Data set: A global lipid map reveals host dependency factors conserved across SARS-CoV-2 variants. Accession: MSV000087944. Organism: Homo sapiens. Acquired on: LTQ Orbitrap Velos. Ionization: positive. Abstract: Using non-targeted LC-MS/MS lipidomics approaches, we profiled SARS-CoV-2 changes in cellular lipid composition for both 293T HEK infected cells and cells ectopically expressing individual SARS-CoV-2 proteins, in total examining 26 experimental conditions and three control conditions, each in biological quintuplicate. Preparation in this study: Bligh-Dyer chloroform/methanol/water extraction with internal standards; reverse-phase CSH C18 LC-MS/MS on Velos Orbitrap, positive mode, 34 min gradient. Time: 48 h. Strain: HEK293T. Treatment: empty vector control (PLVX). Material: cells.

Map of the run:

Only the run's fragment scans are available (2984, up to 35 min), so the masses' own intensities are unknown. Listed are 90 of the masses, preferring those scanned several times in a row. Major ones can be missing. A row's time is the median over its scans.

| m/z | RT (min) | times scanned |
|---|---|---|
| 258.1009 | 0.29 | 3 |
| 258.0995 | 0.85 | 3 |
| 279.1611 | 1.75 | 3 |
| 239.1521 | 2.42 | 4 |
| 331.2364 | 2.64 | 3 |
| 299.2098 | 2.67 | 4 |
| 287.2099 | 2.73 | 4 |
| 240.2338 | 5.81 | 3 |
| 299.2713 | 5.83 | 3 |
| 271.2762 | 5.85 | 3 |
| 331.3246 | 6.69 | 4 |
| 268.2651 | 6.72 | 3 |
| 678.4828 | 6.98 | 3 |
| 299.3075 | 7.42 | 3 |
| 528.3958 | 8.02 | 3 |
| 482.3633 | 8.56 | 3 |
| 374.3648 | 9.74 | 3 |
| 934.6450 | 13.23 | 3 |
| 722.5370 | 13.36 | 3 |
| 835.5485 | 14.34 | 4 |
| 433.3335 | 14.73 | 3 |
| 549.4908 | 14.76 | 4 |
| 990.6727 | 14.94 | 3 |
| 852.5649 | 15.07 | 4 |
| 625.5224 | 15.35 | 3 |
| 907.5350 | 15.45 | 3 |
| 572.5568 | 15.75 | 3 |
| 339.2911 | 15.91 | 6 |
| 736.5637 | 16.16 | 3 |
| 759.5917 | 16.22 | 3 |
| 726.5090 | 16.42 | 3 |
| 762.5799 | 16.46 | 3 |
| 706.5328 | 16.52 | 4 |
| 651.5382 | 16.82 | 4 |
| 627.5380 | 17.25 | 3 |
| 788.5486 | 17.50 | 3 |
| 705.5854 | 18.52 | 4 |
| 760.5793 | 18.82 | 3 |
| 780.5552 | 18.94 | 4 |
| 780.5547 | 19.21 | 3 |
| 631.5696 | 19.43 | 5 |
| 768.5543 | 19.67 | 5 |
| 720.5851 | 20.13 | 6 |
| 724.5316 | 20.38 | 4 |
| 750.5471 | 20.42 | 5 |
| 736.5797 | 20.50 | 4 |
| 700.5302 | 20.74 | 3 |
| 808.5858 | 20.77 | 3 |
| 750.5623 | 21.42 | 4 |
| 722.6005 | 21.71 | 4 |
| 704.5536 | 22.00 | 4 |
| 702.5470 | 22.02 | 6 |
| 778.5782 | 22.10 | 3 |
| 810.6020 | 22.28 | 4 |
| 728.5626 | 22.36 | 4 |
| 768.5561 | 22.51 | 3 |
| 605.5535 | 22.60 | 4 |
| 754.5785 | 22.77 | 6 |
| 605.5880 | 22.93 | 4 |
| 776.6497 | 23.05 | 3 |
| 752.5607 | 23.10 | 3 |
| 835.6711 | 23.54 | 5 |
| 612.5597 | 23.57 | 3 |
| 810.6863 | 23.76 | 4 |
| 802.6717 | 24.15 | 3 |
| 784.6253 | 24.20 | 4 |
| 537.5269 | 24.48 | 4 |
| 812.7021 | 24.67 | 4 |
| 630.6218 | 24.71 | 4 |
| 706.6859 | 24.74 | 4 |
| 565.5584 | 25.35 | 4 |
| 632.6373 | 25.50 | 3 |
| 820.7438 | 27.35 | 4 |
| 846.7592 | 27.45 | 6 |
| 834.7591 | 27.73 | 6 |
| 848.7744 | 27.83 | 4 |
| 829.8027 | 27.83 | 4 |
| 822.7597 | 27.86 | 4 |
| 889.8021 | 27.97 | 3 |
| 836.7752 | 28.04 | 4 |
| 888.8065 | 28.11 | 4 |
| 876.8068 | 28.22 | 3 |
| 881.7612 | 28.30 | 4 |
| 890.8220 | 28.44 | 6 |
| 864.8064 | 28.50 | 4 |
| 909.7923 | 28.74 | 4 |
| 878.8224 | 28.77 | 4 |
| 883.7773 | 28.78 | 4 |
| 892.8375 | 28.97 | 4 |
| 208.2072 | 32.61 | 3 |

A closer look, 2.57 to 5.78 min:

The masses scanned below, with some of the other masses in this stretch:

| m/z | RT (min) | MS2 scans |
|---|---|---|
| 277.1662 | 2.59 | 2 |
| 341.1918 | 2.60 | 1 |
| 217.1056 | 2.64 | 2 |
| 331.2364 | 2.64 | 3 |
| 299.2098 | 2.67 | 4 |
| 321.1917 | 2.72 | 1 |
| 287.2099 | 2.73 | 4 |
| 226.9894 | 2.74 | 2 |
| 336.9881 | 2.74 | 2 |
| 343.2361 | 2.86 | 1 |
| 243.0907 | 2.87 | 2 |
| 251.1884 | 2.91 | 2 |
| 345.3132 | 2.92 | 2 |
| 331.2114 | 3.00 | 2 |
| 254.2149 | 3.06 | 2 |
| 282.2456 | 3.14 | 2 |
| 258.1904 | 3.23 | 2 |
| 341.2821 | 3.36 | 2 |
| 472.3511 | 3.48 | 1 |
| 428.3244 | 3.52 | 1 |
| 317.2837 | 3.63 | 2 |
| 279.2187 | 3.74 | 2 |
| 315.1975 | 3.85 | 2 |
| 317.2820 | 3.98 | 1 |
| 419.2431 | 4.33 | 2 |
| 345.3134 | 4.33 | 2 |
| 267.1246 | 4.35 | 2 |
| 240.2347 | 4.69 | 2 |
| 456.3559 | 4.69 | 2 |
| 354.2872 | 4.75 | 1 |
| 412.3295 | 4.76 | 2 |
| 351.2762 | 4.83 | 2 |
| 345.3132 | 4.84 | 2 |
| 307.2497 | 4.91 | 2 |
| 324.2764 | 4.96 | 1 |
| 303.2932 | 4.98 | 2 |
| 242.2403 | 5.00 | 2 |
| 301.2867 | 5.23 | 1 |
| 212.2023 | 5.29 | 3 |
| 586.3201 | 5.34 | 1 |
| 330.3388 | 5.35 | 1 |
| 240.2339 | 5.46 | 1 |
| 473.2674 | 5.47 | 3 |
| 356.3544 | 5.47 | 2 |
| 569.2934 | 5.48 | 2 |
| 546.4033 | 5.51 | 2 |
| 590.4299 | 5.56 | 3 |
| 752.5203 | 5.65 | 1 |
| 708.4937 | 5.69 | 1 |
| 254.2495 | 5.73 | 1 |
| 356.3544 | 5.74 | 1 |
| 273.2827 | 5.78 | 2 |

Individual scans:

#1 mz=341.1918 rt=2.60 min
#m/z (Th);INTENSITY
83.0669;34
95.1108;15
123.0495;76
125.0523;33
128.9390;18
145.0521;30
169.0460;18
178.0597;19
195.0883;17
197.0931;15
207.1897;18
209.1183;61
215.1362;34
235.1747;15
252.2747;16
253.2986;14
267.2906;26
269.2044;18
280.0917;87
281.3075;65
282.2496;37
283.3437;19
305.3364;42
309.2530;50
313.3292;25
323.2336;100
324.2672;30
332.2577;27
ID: No confident formula. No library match.

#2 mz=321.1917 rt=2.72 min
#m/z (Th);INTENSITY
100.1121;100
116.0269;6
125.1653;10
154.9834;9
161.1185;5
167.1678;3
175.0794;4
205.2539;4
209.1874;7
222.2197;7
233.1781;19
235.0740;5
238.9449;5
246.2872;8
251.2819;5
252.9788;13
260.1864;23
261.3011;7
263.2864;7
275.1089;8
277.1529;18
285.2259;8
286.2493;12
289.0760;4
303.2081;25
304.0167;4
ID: Small ions: 161.1185 C8H17O3+, 100.1121 C6H14N+. No confident formula. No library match.

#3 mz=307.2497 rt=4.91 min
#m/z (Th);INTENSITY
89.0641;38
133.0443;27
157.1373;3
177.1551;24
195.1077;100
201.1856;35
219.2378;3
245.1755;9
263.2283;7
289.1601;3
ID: Best ion formula, uncertain: C16H35O5+. Much of the strong signal is not assigned to this ion.

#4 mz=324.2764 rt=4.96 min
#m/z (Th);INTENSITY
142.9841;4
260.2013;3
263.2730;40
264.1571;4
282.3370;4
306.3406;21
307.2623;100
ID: Best ion formula, uncertain: C16H38NO5+. Another ion of the same compound would help confirm this. Much of the strong signal is not assigned to this ion.

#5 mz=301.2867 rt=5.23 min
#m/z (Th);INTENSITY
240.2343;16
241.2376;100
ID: C17H37N2O2+; most likely C17H36N2O2 as [M+H]+. No structure assigned.

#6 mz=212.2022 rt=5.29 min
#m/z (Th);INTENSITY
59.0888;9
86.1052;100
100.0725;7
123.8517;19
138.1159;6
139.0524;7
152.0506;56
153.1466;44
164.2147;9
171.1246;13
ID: Best ion formula, uncertain: C13H26NO+. This scan alone may not settle the call. Much of the strong signal is not assigned to this ion.

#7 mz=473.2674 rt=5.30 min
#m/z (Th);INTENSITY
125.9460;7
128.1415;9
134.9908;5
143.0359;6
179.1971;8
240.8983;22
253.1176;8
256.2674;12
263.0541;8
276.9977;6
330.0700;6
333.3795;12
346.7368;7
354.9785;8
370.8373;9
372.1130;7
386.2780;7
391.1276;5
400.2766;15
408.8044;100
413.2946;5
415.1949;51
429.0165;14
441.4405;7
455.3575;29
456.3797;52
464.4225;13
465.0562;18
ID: Best ion formula, uncertain: C26H37N2O6+. This scan alone may not settle the call. Much of the strong signal is not assigned to this ion.

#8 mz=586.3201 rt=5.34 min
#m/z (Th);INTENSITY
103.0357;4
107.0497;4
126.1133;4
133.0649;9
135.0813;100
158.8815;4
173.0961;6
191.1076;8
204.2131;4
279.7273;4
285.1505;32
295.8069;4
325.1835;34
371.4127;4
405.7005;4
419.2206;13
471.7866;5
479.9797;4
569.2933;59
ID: Ion formula C36H44NO6+; adduct and structure open. Estimated probability 0.98. Likely class: Benzene and substituted derivatives.
Peaks:
  569.2933 C36H41O6+ (loss of NH3)
  325.1835 C24H23N+•
  285.1505 C18H21O3+
  191.1076 C12H15O2+
  135.0813 C9H11O+
  133.0649 C9H9O+
  107.0497 C7H7O+

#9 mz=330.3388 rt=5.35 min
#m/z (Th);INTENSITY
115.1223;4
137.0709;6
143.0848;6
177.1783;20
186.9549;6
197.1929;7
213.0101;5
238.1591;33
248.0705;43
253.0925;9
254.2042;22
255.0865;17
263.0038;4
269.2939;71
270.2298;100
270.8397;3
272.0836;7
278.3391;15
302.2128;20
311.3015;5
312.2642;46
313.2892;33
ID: Best ion formula, uncertain: C20H44NO2+. Much of the strong signal is not assigned to this ion.

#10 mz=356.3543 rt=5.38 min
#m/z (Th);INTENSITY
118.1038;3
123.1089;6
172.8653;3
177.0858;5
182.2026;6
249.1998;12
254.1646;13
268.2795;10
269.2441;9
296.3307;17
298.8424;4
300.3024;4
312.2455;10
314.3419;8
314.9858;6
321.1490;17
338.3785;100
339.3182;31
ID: Best ion formula, uncertain: C22H46NO2+. Much of the strong signal is not assigned to this ion.

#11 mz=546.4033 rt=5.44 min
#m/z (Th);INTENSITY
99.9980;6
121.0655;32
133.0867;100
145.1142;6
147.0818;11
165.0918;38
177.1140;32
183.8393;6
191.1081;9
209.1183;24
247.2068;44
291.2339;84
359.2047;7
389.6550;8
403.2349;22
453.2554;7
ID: Tentatively CCCCCCCCCc1ccc(OCCOCCOCCOCCOCCOCCOCCO)cc1 or a related isomer (C29H52O8, [M+NH4]+). Estimated probability 0.51.
Chance of each structure for C29H52O8 [M+NH4]+:
  CCCCCCCCCc1ccc(OCCOCCOCCOCCOCCOCCOCCO)cc1 (21%)
  CCCCCCC(C)(C)c1ccc(OCCOCCOCCOCCOCCOCCOCCO)cc1 (17%)
  none of these (62%)
Peaks:
  403.2349 C20H35O8+
  291.2339 C19H31O2+
  247.2068 C17H27O+
  209.1183 C12H17O3+
  191.1081 C12H15O2+
  165.0918 C10H13O2+
  147.0818 C10H11O+
  121.0655 C8H9O+

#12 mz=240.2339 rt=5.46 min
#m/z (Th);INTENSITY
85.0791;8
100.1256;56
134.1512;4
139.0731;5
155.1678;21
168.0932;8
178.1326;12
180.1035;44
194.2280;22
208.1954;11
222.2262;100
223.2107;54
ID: Best ion formula, uncertain: C15H30NO+. This scan alone may not settle the call.

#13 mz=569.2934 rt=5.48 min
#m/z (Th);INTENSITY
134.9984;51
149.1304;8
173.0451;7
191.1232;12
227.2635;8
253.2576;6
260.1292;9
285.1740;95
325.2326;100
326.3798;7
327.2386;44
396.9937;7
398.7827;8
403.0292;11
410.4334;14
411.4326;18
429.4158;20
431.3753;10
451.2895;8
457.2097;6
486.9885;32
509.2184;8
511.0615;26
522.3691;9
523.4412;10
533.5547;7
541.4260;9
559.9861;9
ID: Best ion formula, uncertain: C36H41O6+. This scan alone may not settle the call. Much of the strong signal is not assigned to this ion.

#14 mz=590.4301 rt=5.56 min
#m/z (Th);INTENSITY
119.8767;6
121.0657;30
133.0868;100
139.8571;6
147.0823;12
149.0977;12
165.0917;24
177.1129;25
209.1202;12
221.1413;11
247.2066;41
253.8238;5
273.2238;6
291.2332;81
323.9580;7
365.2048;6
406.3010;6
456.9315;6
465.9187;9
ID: Tentatively CCCCCCCCCc1ccc(OCCOCCOCCOCCOCCOCCOCCOCCO)cc1 or a related isomer (C31H56O9, [M+NH4]+). Estimated probability 0.52.
Chance of each structure for C31H56O9 [M+NH4]+:
  CCCCCCCCCc1ccc(OCCOCCOCCOCCOCCOCCOCCOCCO)cc1 (29%)
  CCC(C)CCC(CC)c1ccc(OCCOCCOCCOCCOCCOCCOCCOCCO)cc1 (4%)
  CCCCCCC(C)(C)c1ccc(OCCOCCOCCOCCOCCOCCOCCOCCO)cc1 (4%)
  CCCCC(CCCC)c1ccc(OCCOCCOCCOCCOCCOCCOCCOCCO)cc1 (3%)
  none of these (60%)
Peaks:
  291.2332 C19H31O2+
  273.2238 C19H29O+
  247.2066 C17H27O+
  165.0917 C10H13O2+
  149.0977 C10H13O+
  147.0823 C10H11O+
  121.0657 C8H9O+

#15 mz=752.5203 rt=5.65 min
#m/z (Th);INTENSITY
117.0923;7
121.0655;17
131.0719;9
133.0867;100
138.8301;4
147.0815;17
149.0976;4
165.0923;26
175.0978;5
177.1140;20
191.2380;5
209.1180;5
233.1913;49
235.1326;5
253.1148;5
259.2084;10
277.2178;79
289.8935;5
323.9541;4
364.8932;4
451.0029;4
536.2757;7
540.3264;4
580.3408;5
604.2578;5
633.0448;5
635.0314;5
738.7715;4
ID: Tentatively CC(C)(C)CC(C)(C)c1ccc(OCCOCCOCCOCCOCCOCCOCCOCCOCCOCCOCCOCCO)cc1 or a related isomer (C38H70O13, [M+NH4]+). Estimated probability 0.51.
Chance of each structure for C38H70O13 [M+NH4]+:
  CC(C)(C)CC(C)(C)c1ccc(OCCOCCOCCOCCOCCOCCOCCOCCOCCOCCOCCOCCO)cc1 (42%)
  CCCCCCCCc1ccc(OCCOCCOCCOCCOCCOCCOCCOCCOCCOCCOCCOCCO)cc1 (17%)
  none of these (41%)
Peaks:
  277.2178 C18H29O2+
  233.1913 C16H25O+
  209.1180 C12H17O3+
  177.1140 C8H17O4+
  175.0978 C8H15O4+
  165.0923 C10H13O2+
  149.0976 C10H13O+
  147.0815 C10H11O+
  133.0867 C6H13O3+
  131.0719 C6H11O3+
  121.0655 C8H9O+
  117.0923 C6H13O2+

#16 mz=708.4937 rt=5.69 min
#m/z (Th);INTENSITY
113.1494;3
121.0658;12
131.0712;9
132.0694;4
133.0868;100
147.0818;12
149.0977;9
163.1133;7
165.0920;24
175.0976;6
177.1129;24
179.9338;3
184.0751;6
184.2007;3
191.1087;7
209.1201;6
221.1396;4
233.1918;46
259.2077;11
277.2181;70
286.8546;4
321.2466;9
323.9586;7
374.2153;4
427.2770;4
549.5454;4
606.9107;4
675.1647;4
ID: C36H70NO12+; most likely C36H66O12 as [M+NH4]+. No structure assigned. Estimated probability 0.88.
Chance of each structure for C36H66O12 [M+NH4]+:
  Octoxynol-11, CC(C)(C)CC(C)(C)c1ccc(OCCOCCOCCOCCOCCOCCOCCOCCOCCOCCOCCO)cc1 (44%)
  CCCCCCCCc1ccc(OCCOCCOCCOCCOCCOCCOCCOCCOCCOCCOCCO)cc1 (20%)
  none of these (36%)
Peaks:
  277.2181 C18H29O2+
  259.2077 C18H27O+
  233.1918 C16H25O+
  191.1087 C12H15O2+
  177.1129 C8H17O4+
  175.0976 C8H15O4+
  165.0920 C10H13O2+
  163.1133 C11H15O+
  149.0977 C10H13O+
  147.0818 C10H11O+
  133.0868 C6H13O3+
  131.0712 C6H11O3+
  121.0658 C8H9O+

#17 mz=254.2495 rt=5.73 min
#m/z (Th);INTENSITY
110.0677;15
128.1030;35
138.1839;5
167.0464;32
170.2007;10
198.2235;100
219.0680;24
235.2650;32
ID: Best ion formula, uncertain: C16H32NO+. Much of the strong signal is not assigned to this ion.

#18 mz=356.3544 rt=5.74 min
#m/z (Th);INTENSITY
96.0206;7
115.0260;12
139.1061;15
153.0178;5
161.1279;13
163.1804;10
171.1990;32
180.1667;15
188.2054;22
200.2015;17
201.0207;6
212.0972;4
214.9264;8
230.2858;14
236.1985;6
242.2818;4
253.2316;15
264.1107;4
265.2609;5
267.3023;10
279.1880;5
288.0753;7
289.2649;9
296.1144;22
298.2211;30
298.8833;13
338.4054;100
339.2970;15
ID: Best ion formula, uncertain: C22H46NO2+. Much of the strong signal is not assigned to this ion.

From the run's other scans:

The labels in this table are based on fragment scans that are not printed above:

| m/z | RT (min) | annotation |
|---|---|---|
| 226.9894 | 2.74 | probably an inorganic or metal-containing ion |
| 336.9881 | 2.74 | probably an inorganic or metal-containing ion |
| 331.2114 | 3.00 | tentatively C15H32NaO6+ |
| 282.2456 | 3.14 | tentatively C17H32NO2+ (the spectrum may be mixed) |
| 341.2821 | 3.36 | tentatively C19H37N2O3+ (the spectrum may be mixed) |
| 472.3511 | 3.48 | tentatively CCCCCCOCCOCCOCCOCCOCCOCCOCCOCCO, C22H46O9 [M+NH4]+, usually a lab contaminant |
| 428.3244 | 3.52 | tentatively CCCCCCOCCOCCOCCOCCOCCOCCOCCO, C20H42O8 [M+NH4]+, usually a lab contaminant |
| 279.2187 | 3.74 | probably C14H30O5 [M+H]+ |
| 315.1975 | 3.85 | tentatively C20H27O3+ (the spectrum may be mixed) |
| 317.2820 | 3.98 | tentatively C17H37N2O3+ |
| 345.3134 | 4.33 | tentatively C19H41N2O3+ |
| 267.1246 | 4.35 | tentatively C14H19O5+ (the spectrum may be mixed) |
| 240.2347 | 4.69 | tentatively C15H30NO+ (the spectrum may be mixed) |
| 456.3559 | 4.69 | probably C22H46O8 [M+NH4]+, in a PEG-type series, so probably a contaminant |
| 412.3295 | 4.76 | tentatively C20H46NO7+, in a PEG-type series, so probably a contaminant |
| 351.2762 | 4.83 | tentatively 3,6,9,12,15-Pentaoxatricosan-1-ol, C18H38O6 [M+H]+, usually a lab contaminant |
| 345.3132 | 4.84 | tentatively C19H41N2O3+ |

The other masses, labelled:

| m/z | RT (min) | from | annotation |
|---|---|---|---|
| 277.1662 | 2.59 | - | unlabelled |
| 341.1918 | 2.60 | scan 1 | unlabelled |
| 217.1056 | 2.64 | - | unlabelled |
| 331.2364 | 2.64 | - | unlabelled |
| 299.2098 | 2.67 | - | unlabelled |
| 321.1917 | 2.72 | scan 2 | unlabelled |
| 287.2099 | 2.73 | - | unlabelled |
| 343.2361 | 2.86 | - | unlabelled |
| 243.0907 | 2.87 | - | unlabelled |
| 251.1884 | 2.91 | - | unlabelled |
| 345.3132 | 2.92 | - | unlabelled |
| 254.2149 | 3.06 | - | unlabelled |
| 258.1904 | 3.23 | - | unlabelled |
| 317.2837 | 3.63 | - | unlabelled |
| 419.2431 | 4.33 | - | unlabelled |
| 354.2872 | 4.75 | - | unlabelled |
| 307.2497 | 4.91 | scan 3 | tentatively C16H35O5+ (the spectrum may be mixed) |
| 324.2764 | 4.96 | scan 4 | tentatively C16H38NO5+ (the spectrum may be mixed) |
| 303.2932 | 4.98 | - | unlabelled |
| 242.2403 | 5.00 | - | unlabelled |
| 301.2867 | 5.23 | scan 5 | probably C17H36N2O2 [M+H]+ |
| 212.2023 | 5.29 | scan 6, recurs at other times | tentatively C13H26NO+ (the spectrum may be mixed) (perhaps background, or a peak's tail) |
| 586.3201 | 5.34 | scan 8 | C36H44NO6+ |
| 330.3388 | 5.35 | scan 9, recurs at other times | tentatively C20H44NO2+ (the spectrum may be mixed) (perhaps background, or a peak's tail) |
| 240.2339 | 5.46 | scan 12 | tentatively C15H30NO+ |
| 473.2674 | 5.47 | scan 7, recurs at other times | tentatively C26H37N2O6+ (the spectrum may be mixed) (perhaps background, or a peak's tail) |
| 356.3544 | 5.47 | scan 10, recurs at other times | tentatively C22H46NO2+ (the spectrum may be mixed) (perhaps background, or a peak's tail) |
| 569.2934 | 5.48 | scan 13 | tentatively C36H41O6+ (the spectrum may be mixed) |
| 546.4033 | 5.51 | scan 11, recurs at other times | tentatively CCCCCCCCCc1ccc(OCCOCCOCCOCCOCCOCCOCCO)cc1 or an isomer, C29H52O8 [M+NH4]+, usually a lab contaminant (perhaps background, or a peak's tail) |
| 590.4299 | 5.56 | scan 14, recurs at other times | tentatively CCCCCCCCCc1ccc(OCCOCCOCCOCCOCCOCCOCCOCCO)cc1 or an isomer, C31H56O9 [M+NH4]+, usually a lab contaminant (perhaps background, or a peak's tail) |
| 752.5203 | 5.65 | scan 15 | tentatively CC(C)(C)CC(C)(C)c1ccc(OCCOCCOCCOCCOCCOCCOCCOCCOCCOCCOCCOCCO)cc1 or an isomer, C38H70O13 [M+NH4]+, usually a lab contaminant |
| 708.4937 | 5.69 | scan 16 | probably C36H66O12 [M+NH4]+, in a PEG-type series, so probably a contaminant |
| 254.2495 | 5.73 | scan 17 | tentatively C16H32NO+ (the spectrum may be mixed) |
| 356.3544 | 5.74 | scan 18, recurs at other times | tentatively C22H46NO2+ (the spectrum may be mixed) (perhaps background, or a peak's tail) |
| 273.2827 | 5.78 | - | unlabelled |